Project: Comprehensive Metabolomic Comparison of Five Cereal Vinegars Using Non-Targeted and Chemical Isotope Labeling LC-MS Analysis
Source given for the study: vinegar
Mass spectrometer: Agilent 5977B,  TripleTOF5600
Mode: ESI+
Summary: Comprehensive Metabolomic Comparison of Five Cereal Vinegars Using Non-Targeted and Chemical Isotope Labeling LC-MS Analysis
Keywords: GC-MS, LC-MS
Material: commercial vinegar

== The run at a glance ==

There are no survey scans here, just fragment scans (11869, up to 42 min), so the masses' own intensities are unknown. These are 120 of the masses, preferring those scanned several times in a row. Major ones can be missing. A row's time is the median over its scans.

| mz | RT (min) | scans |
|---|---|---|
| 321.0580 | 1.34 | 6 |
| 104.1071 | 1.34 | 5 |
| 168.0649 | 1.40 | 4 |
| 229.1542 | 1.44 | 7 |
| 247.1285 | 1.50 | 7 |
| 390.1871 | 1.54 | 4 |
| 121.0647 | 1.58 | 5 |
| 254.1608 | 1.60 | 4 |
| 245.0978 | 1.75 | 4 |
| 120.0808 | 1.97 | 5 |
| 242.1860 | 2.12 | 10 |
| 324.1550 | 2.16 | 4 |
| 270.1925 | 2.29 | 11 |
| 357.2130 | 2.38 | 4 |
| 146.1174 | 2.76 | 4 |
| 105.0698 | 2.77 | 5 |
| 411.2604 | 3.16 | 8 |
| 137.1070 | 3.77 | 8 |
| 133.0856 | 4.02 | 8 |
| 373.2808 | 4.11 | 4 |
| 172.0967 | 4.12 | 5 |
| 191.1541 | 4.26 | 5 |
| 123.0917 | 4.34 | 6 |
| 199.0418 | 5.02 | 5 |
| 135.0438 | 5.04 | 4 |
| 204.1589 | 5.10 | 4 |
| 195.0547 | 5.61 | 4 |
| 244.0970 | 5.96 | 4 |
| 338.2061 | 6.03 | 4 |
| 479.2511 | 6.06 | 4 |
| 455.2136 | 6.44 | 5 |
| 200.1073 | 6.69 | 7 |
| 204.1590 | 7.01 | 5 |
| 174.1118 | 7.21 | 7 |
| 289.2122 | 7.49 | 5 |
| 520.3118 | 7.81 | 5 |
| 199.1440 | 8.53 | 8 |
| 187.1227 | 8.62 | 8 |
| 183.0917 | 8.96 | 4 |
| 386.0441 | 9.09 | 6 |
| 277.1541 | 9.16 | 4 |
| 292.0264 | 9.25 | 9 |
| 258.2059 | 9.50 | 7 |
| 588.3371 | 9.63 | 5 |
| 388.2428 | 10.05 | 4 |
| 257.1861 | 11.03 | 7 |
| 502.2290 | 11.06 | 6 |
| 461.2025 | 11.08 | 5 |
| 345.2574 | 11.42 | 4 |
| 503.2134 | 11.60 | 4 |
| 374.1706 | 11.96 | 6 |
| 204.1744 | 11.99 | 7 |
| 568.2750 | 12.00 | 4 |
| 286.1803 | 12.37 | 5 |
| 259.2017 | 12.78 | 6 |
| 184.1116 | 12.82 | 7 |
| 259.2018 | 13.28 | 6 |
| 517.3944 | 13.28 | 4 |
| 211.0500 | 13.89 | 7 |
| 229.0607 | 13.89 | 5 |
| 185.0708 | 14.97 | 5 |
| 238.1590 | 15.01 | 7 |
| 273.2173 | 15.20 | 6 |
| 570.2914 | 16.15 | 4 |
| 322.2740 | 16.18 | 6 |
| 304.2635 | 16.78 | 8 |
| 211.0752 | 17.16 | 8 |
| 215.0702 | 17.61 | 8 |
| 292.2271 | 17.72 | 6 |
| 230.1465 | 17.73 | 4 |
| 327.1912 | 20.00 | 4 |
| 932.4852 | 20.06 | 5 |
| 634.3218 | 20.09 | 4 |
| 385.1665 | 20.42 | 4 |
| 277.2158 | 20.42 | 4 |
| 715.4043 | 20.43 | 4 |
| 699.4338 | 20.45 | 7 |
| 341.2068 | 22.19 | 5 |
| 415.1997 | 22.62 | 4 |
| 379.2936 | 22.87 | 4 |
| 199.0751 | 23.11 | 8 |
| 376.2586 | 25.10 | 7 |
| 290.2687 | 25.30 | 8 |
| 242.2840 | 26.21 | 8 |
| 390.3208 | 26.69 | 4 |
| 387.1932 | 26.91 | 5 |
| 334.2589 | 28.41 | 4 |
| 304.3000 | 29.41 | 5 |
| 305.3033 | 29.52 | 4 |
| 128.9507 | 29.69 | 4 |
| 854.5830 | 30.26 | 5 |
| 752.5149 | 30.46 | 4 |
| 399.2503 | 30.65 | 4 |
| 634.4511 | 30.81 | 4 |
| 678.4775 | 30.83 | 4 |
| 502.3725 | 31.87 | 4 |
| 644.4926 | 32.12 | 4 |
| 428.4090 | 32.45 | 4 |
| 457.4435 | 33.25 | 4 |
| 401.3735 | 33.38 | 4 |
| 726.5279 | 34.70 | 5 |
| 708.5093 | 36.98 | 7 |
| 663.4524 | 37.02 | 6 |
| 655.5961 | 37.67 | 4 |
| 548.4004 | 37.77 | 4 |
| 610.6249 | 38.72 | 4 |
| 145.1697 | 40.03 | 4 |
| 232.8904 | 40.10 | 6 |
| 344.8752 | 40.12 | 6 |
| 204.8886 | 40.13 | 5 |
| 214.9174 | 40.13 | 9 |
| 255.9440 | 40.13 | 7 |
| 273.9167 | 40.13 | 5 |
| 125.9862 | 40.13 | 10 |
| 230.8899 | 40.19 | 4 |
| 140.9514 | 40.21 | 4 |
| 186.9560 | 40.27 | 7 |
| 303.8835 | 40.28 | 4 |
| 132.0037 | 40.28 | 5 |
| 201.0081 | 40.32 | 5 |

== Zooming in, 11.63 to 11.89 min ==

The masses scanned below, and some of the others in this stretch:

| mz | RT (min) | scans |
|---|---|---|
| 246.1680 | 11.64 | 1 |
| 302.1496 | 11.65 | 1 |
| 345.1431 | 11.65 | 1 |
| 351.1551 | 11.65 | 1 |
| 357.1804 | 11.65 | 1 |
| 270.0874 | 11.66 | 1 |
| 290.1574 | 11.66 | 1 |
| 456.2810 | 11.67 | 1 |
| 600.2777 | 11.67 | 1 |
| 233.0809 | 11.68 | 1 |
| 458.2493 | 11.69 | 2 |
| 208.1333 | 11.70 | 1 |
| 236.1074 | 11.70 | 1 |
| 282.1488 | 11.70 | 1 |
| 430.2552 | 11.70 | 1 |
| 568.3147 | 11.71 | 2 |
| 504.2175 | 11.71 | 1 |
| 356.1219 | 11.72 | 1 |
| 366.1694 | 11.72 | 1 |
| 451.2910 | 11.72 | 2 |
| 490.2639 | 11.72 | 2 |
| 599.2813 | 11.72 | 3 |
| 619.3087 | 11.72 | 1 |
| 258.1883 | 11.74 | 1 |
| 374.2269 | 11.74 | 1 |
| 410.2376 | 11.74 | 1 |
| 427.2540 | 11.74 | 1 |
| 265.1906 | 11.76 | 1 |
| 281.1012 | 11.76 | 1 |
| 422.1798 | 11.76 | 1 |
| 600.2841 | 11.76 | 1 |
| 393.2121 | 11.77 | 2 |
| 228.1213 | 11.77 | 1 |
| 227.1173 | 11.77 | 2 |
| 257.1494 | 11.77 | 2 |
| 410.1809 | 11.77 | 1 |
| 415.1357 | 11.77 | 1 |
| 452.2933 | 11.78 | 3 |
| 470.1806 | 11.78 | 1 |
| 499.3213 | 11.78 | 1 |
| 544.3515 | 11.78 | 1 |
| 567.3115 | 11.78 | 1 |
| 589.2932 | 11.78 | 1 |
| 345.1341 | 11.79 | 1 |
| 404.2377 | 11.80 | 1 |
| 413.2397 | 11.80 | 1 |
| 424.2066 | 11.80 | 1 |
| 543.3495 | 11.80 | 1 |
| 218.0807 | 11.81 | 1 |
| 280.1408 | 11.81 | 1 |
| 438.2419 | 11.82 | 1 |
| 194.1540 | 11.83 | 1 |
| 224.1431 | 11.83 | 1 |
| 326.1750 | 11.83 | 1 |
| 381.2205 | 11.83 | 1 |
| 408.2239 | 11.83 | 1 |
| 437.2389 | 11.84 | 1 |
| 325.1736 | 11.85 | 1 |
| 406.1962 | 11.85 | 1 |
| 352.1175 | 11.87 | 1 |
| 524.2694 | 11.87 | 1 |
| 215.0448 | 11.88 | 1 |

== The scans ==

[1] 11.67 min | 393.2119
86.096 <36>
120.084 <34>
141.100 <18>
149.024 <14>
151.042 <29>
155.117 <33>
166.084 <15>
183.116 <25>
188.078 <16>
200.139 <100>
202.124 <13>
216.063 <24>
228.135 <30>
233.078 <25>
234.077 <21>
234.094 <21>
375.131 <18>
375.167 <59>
Ion C19H29N4O5+, likely [M+H]+ of C19H28N4O5; structure open.
Peaks:
- m/z 86.096 C5H12N+
- m/z 149.024 C8H5O3+
- m/z 155.117 C8H15N2O+
- m/z 183.116 C14H15+
- m/z 200.139 C9H18N3O2+
- m/z 216.063 C7H10N3O5+
- m/z 228.135 C10H18N3O3+
- m/z 234.077 C12H12NO4+
Chance of each structure for C19H28N4O5 [M+H]+:
- Gln-Val-Phe, CC(C)C(NC(=O)C(N)CCC(N)=O)C(=O)NC(Cc1ccccc1)C(=O)O (0.11)
- Asn-Leu-Phe, CC(C)CC(NC(=O)C(N)CC(N)=O)C(=O)NC(Cc1ccccc1)C(=O)O (0.07)
- Asn-Ile-Phe, CCC(C)C(NC(=O)C(N)CC(N)=O)C(=O)NC(Cc1ccccc1)C(=O)O (0.07)
- Leu-Asn-Phe, CC(C)CC(N)C(=O)NC(CC(N)=O)C(=O)NC(Cc1ccccc1)C(=O)O (0.05)
- other (0.70)

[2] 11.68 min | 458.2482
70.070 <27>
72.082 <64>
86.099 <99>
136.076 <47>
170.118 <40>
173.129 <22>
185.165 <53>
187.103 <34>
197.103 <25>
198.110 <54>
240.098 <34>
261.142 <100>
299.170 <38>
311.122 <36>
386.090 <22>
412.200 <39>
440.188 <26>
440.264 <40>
By mass alone: 136.076 C8H10NO+, 72.082 C4H10N+.

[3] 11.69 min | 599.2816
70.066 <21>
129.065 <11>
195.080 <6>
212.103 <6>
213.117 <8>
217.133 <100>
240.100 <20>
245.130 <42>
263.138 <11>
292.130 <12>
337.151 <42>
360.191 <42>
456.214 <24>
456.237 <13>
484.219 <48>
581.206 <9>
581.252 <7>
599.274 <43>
Ion C29H39N6O8+, likely [M+H]+ of C29H38N6O8; structure open. Class: Polypeptides.
Peaks:
- m/z 70.066 C4H8N+
- m/z 129.065 C5H9N2O2+
- m/z 195.080 C14H11O+
- m/z 212.103 C9H14N3O3+
- m/z 217.133 C13H17N2O+
- m/z 245.130 C14H17N2O2+
- m/z 292.130 C14H18N3O4+
- m/z 337.151 C15H21N4O5+
- m/z 360.191 C19H26N3O4+
- m/z 456.214 C24H30N3O6+
- m/z 484.219 C24H30N5O6+
Chance of each structure for C29H38N6O8 [M+H]+:
- NC(=O)CCC(NC(=O)C1CCC(=O)N1)C(=O)N1CCCC1C(=O)NC(Cc1ccccc1)C(=O)N1CCCC1C(=O)O (in silico) (0.18)
- other (0.82)

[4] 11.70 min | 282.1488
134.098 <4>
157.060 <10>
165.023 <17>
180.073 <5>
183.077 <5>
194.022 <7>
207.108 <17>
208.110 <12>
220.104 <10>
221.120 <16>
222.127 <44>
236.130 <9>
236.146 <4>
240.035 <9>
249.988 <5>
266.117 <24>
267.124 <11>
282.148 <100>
Ion C18H20NO2+, likely [M+H]+ of C18H19NO2; structure open.

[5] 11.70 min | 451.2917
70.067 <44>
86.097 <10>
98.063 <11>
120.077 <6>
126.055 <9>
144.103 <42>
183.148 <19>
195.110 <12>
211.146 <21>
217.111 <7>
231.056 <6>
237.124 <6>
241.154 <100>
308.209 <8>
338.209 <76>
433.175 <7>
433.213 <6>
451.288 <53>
Ion C23H39N4O5+, likely [M+H]+ of C23H38N4O5; structure open.
Peaks:
- m/z 86.097 C5H12N+
- m/z 120.077 C3H10N3O2+
- m/z 126.055 C6H8NO2+
- m/z 144.103 C7H14NO2+
- m/z 183.148 C10H19N2O+
- m/z 211.146 C11H19N2O2+
- m/z 237.124 C12H17N2O3+
- m/z 241.154 C12H21N2O3+
- m/z 338.209 C17H28N3O4+
- m/z 451.288 C23H39N4O5+ (precursor)

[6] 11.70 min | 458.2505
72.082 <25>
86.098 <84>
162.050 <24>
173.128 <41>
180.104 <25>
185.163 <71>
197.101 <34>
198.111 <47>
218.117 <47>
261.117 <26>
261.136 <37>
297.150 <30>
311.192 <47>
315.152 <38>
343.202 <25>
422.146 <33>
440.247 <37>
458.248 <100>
By mass alone: 72.082 C4H10N+.

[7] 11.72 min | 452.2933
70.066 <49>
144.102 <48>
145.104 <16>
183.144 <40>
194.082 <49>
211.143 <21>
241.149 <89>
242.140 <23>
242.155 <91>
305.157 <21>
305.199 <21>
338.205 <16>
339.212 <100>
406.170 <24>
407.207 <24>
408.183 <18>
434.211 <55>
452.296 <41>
Ion C23H39N4O5+, likely [M+H]+ of C23H38N4O5; structure open. What was isolated is the M+1 isotope of that ion.

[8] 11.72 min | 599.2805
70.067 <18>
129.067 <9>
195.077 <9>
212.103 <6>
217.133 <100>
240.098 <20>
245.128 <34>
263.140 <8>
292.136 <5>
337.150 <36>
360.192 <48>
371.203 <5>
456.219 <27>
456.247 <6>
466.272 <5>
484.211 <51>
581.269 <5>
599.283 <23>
Ion C29H39N6O8+, likely [M+H]+ of C29H38N6O8; structure open.
Peaks:
- m/z 195.077 C9H11N2O3+
- m/z 212.103 C9H14N3O3+
- m/z 217.133 C13H17N2O+
- m/z 240.098 C10H14N3O4+
- m/z 245.128 C14H17N2O2+
- m/z 263.140 C14H19N2O3+
- m/z 337.150 C15H21N4O5+
- m/z 360.192 C19H26N3O4+
- m/z 466.272 C27H36N3O4+
- m/z 581.269 C29H37N6O7+
- m/z 599.283 C29H39N6O8+ (precursor)
Chance of each structure for C29H38N6O8 [M+H]+:
- NC(=O)CCC(NC(=O)C1CCC(=O)N1)C(=O)N1CCCC1C(=O)NC(Cc1ccccc1)C(=O)N1CCCC1C(=O)O (in silico) (0.18)
- other (0.82)

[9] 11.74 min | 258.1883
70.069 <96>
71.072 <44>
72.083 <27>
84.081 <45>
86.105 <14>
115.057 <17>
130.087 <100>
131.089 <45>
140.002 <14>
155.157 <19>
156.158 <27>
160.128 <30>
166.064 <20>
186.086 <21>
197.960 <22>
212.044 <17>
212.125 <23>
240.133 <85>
By mass alone: 84.081 C5H10N+.

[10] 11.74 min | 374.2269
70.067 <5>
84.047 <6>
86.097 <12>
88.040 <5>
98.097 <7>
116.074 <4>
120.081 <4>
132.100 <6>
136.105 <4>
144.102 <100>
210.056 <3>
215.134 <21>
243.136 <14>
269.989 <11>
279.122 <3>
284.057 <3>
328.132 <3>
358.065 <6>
By mass alone: 98.097 C6H12N+, 88.040 C3H6NO2+, 86.097 C5H12N+.

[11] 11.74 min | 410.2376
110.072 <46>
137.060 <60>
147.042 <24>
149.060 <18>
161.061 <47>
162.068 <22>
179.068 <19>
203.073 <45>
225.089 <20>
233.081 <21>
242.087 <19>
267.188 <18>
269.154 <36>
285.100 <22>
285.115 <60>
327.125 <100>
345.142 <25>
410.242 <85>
Not annotated.

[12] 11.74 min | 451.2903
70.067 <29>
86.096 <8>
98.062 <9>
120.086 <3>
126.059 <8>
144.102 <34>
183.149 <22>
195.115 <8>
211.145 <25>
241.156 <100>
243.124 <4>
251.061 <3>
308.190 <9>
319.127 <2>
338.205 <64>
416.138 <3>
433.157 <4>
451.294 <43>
Ion C23H39N4O5+, likely [M+H]+ of C23H38N4O5; structure open.
Peaks:
- m/z 86.096 C5H12N+
- m/z 144.102 C7H14NO2+
- m/z 183.149 C10H19N2O+
- m/z 211.145 C11H19N2O2+
- m/z 241.156 C12H21N2O3+
- m/z 338.205 C17H28N3O4+
- m/z 451.294 C23H39N4O5+ (precursor)

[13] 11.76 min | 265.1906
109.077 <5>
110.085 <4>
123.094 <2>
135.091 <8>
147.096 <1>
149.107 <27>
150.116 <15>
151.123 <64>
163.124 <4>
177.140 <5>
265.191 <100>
Ion formula C15H25N2O2+; adduct and structure open.
Peaks:
- m/z 109.077 C6H9N2+
- m/z 135.091 C8H11N2+
- m/z 149.107 C9H13N2+
- m/z 151.123 C9H15N2+
- m/z 177.140 C11H17N2+
- m/z 265.191 C15H25N2O2+ (precursor)

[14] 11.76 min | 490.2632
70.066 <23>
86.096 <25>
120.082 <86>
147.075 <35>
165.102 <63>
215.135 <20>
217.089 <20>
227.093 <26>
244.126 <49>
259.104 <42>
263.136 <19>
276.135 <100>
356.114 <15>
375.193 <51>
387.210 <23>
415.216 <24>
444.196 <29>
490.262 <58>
By mass alone: 147.075 C5H11N2O3+, 120.082 C8H10N+, 86.096 C5H12N+, 70.066 C4H8N+.

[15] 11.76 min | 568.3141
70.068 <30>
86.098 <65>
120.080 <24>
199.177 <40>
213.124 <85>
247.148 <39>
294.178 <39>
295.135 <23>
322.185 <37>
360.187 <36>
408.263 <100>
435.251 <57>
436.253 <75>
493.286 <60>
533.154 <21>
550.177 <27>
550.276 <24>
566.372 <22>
Ion formula probably C26H43N6O8+. What was isolated is the M+1 isotope of that ion.

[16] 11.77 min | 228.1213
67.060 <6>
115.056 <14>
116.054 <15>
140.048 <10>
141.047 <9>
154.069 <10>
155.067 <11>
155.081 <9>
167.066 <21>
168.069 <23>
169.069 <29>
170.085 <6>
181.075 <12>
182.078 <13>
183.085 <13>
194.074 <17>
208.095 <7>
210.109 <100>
Ion formula probably C11H18NO4+. Much of the strong signal is not assigned to this ion.

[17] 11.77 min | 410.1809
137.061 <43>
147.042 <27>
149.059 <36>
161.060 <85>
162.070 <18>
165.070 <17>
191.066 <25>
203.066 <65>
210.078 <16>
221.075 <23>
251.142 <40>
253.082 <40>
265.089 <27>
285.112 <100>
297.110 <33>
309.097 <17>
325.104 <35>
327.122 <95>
Ion C20H28NO8+, likely [M+NH4]+ of C20H24O8; structure open.
Peaks:
- m/z 149.059 C9H9O2+
- m/z 161.060 C10H9O2+
- m/z 165.070 C13H9+
- m/z 210.078 C10H12NO4+
- m/z 251.142 C18H19O+
- m/z 285.112 C17H17O4+
- m/z 297.110 C18H17O4+
- m/z 309.097 C15H17O7+
- m/z 327.122 C19H19O5+

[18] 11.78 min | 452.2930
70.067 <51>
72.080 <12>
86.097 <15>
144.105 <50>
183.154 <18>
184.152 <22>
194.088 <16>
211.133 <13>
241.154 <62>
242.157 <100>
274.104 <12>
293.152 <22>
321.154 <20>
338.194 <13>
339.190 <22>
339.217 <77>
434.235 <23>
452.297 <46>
Ion formula probably C23H39N4O5+. What was isolated is the M+1 isotope of that ion.

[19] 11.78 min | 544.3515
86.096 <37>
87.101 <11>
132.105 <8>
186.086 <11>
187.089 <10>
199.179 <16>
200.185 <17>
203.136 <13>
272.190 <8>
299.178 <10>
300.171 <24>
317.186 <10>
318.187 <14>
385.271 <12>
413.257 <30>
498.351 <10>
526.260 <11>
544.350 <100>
By mass alone: 86.096 C5H12N+.

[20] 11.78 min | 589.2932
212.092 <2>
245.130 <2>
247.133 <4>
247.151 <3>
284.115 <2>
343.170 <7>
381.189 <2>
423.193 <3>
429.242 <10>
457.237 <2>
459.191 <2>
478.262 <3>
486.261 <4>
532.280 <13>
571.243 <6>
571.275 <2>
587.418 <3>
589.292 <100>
Ion formula probably C26H42N6NaO8+. Another ion of the same compound would help confirm this.
Peaks:
- m/z 247.133 C15H19O3+
- m/z 478.262 C21H37N5NaO6+
- m/z 486.261 C24H37N3NaO6+
- m/z 532.280 C26H38N5O7+
- m/z 589.292 C26H42N6NaO8+ (precursor)

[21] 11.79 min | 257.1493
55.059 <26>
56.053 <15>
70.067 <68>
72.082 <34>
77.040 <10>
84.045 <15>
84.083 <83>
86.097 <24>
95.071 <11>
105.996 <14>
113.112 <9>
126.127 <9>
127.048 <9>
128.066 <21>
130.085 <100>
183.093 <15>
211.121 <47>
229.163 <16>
By mass alone: 126.127 C8H16N+, 86.097 C5H12N+, 84.045 C4H6NO+, 77.040 C6H5+.

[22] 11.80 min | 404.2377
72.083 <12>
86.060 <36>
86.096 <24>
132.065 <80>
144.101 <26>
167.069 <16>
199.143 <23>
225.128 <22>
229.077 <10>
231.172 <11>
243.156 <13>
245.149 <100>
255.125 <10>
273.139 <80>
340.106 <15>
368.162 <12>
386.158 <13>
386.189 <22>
By mass alone: 132.065 C5H10NO3+, 86.096 C5H12N+, 86.060 C4H8NO+.

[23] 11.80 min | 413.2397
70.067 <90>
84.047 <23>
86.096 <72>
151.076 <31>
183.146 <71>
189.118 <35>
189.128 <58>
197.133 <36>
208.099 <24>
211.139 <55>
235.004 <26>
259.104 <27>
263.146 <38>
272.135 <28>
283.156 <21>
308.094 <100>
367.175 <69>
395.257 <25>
By mass alone: 86.096 C5H12N+.

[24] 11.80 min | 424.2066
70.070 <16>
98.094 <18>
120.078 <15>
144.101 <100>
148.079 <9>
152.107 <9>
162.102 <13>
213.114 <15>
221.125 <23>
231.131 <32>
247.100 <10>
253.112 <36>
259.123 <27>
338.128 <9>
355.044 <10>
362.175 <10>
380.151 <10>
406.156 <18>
Ion formula probably C20H30N3O7+. Another ion of the same compound would help confirm this.
Peaks:
- m/z 144.101 C7H14NO2+
- m/z 152.107 C9H14NO+
- m/z 162.102 C9H12N3+
- m/z 213.114 C11H17O4+
- m/z 259.123 C18H15N2+

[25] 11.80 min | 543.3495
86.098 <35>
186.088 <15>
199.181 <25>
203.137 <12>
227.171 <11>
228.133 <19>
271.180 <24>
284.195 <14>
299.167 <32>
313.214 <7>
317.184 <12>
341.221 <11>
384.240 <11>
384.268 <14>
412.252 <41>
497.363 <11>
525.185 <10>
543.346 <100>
Unassigned.

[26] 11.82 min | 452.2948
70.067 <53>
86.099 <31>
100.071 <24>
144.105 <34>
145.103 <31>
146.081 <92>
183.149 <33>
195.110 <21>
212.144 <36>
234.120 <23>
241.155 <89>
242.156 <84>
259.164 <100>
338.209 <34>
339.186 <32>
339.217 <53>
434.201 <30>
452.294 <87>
By mass alone: 146.081 C6H12NO3+, 145.103 C11H13+.

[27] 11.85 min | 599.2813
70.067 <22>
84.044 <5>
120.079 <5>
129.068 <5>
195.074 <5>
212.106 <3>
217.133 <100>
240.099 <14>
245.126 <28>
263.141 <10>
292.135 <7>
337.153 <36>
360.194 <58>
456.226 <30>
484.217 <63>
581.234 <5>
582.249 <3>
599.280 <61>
Ion C29H39N6O8+, likely [M+H]+ of C29H38N6O8; structure open.
Peaks:
- m/z 84.044 C4H6NO+
- m/z 217.133 C13H17N2O+
- m/z 240.099 C10H14N3O4+
- m/z 245.126 C9H17N4O4+
- m/z 263.141 C14H19N2O3+
- m/z 292.135 C19H18NO2+
- m/z 484.217 C24H30N5O6+
- m/z 599.280 C29H39N6O8+ (precursor)
Chance of each structure for C29H38N6O8 [M+H]+:
- NC(=O)CCC(NC(=O)C1CCC(=O)N1)C(=O)N1CCCC1C(=O)NC(Cc1ccccc1)C(=O)N1CCCC1C(=O)O (in silico) (0.18)
- other (0.82)

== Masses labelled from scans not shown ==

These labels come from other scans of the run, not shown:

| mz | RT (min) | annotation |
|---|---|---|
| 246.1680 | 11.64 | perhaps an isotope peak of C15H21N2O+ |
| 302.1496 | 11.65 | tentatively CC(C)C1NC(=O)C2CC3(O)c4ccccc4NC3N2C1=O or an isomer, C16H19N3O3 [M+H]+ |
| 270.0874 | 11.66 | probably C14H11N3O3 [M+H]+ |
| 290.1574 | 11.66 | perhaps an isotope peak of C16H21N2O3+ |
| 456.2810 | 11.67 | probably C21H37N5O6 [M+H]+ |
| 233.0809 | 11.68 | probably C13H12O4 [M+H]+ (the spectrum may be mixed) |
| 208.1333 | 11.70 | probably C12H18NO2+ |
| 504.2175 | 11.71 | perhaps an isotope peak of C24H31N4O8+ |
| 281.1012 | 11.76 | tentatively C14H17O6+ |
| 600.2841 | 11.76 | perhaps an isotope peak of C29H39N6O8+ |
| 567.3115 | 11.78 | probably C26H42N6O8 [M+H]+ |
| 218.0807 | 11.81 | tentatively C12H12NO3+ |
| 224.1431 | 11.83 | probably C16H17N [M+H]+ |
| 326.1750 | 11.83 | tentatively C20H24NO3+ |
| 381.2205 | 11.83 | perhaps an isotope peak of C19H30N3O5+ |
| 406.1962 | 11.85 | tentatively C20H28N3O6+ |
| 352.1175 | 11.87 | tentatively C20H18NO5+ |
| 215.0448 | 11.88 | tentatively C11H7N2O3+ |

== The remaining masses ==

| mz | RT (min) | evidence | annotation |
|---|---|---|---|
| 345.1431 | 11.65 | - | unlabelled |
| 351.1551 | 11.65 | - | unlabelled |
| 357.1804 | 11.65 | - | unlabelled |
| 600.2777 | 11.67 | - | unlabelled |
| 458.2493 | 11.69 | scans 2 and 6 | unlabelled |
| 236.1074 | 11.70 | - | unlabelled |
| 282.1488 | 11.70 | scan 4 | probably C18H19NO2 [M+H]+ |
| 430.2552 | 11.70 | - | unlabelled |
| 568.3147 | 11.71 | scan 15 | perhaps an isotope peak of C26H43N6O8+ |
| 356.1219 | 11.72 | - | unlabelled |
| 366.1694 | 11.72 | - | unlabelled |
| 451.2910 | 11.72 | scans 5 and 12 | probably C23H38N4O5 [M+H]+ |
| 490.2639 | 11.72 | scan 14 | unlabelled |
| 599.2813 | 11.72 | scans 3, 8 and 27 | probably C29H38N6O8 [M+H]+ |
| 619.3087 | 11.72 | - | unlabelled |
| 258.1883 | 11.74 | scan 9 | unlabelled |
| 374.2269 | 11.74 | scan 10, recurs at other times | unlabelled (perhaps background, or a peak's tail) |
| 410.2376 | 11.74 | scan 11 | unlabelled |
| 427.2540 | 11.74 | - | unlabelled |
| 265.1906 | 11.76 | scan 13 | C15H25N2O2+ |
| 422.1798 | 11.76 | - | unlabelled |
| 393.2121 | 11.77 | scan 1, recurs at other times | probably C19H28N4O5 [M+H]+ (perhaps background, or a peak's tail) |
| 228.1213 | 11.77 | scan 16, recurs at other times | tentatively C11H18NO4+ (the spectrum may be mixed) (perhaps background, or a peak's tail) |
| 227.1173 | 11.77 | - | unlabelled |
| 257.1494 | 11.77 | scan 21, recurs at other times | unlabelled (perhaps background, or a peak's tail) |
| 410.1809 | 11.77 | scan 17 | probably C20H24O8 [M+NH4]+ |
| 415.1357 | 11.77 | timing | probably [M+Na]+ of the molecule that gives 410.1809 (C20H24O8) |
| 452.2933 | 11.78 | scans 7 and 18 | perhaps an isotope peak of C23H39N4O5+ |
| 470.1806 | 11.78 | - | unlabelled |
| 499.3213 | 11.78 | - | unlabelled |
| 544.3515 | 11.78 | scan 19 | unlabelled |
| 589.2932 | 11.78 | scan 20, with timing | probably [M+Na]+ of the molecule that gives 567.3115 (C26H42N6O8) |
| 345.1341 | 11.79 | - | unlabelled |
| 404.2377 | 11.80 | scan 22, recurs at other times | unlabelled (perhaps background, or a peak's tail) |
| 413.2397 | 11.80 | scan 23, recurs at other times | unlabelled (perhaps background, or a peak's tail) |
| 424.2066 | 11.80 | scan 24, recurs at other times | tentatively C20H30N3O7+ (perhaps background, or a peak's tail) |
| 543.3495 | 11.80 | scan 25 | unlabelled |
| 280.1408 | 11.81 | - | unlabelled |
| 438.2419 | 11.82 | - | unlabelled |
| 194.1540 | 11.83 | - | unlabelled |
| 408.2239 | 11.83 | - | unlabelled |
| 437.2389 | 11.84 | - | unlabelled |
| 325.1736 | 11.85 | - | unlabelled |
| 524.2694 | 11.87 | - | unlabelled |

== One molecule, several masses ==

- At 11.77 min, 2 masses probably come from one molecule, C20H24O8: 410.1809 [M+NH4]+ and 415.1357 [M+Na]+.
- At 11.78 min, 2 masses probably come from one molecule, C26H42N6O8: 567.3115 [M+H]+ and 589.2932 [M+Na]+.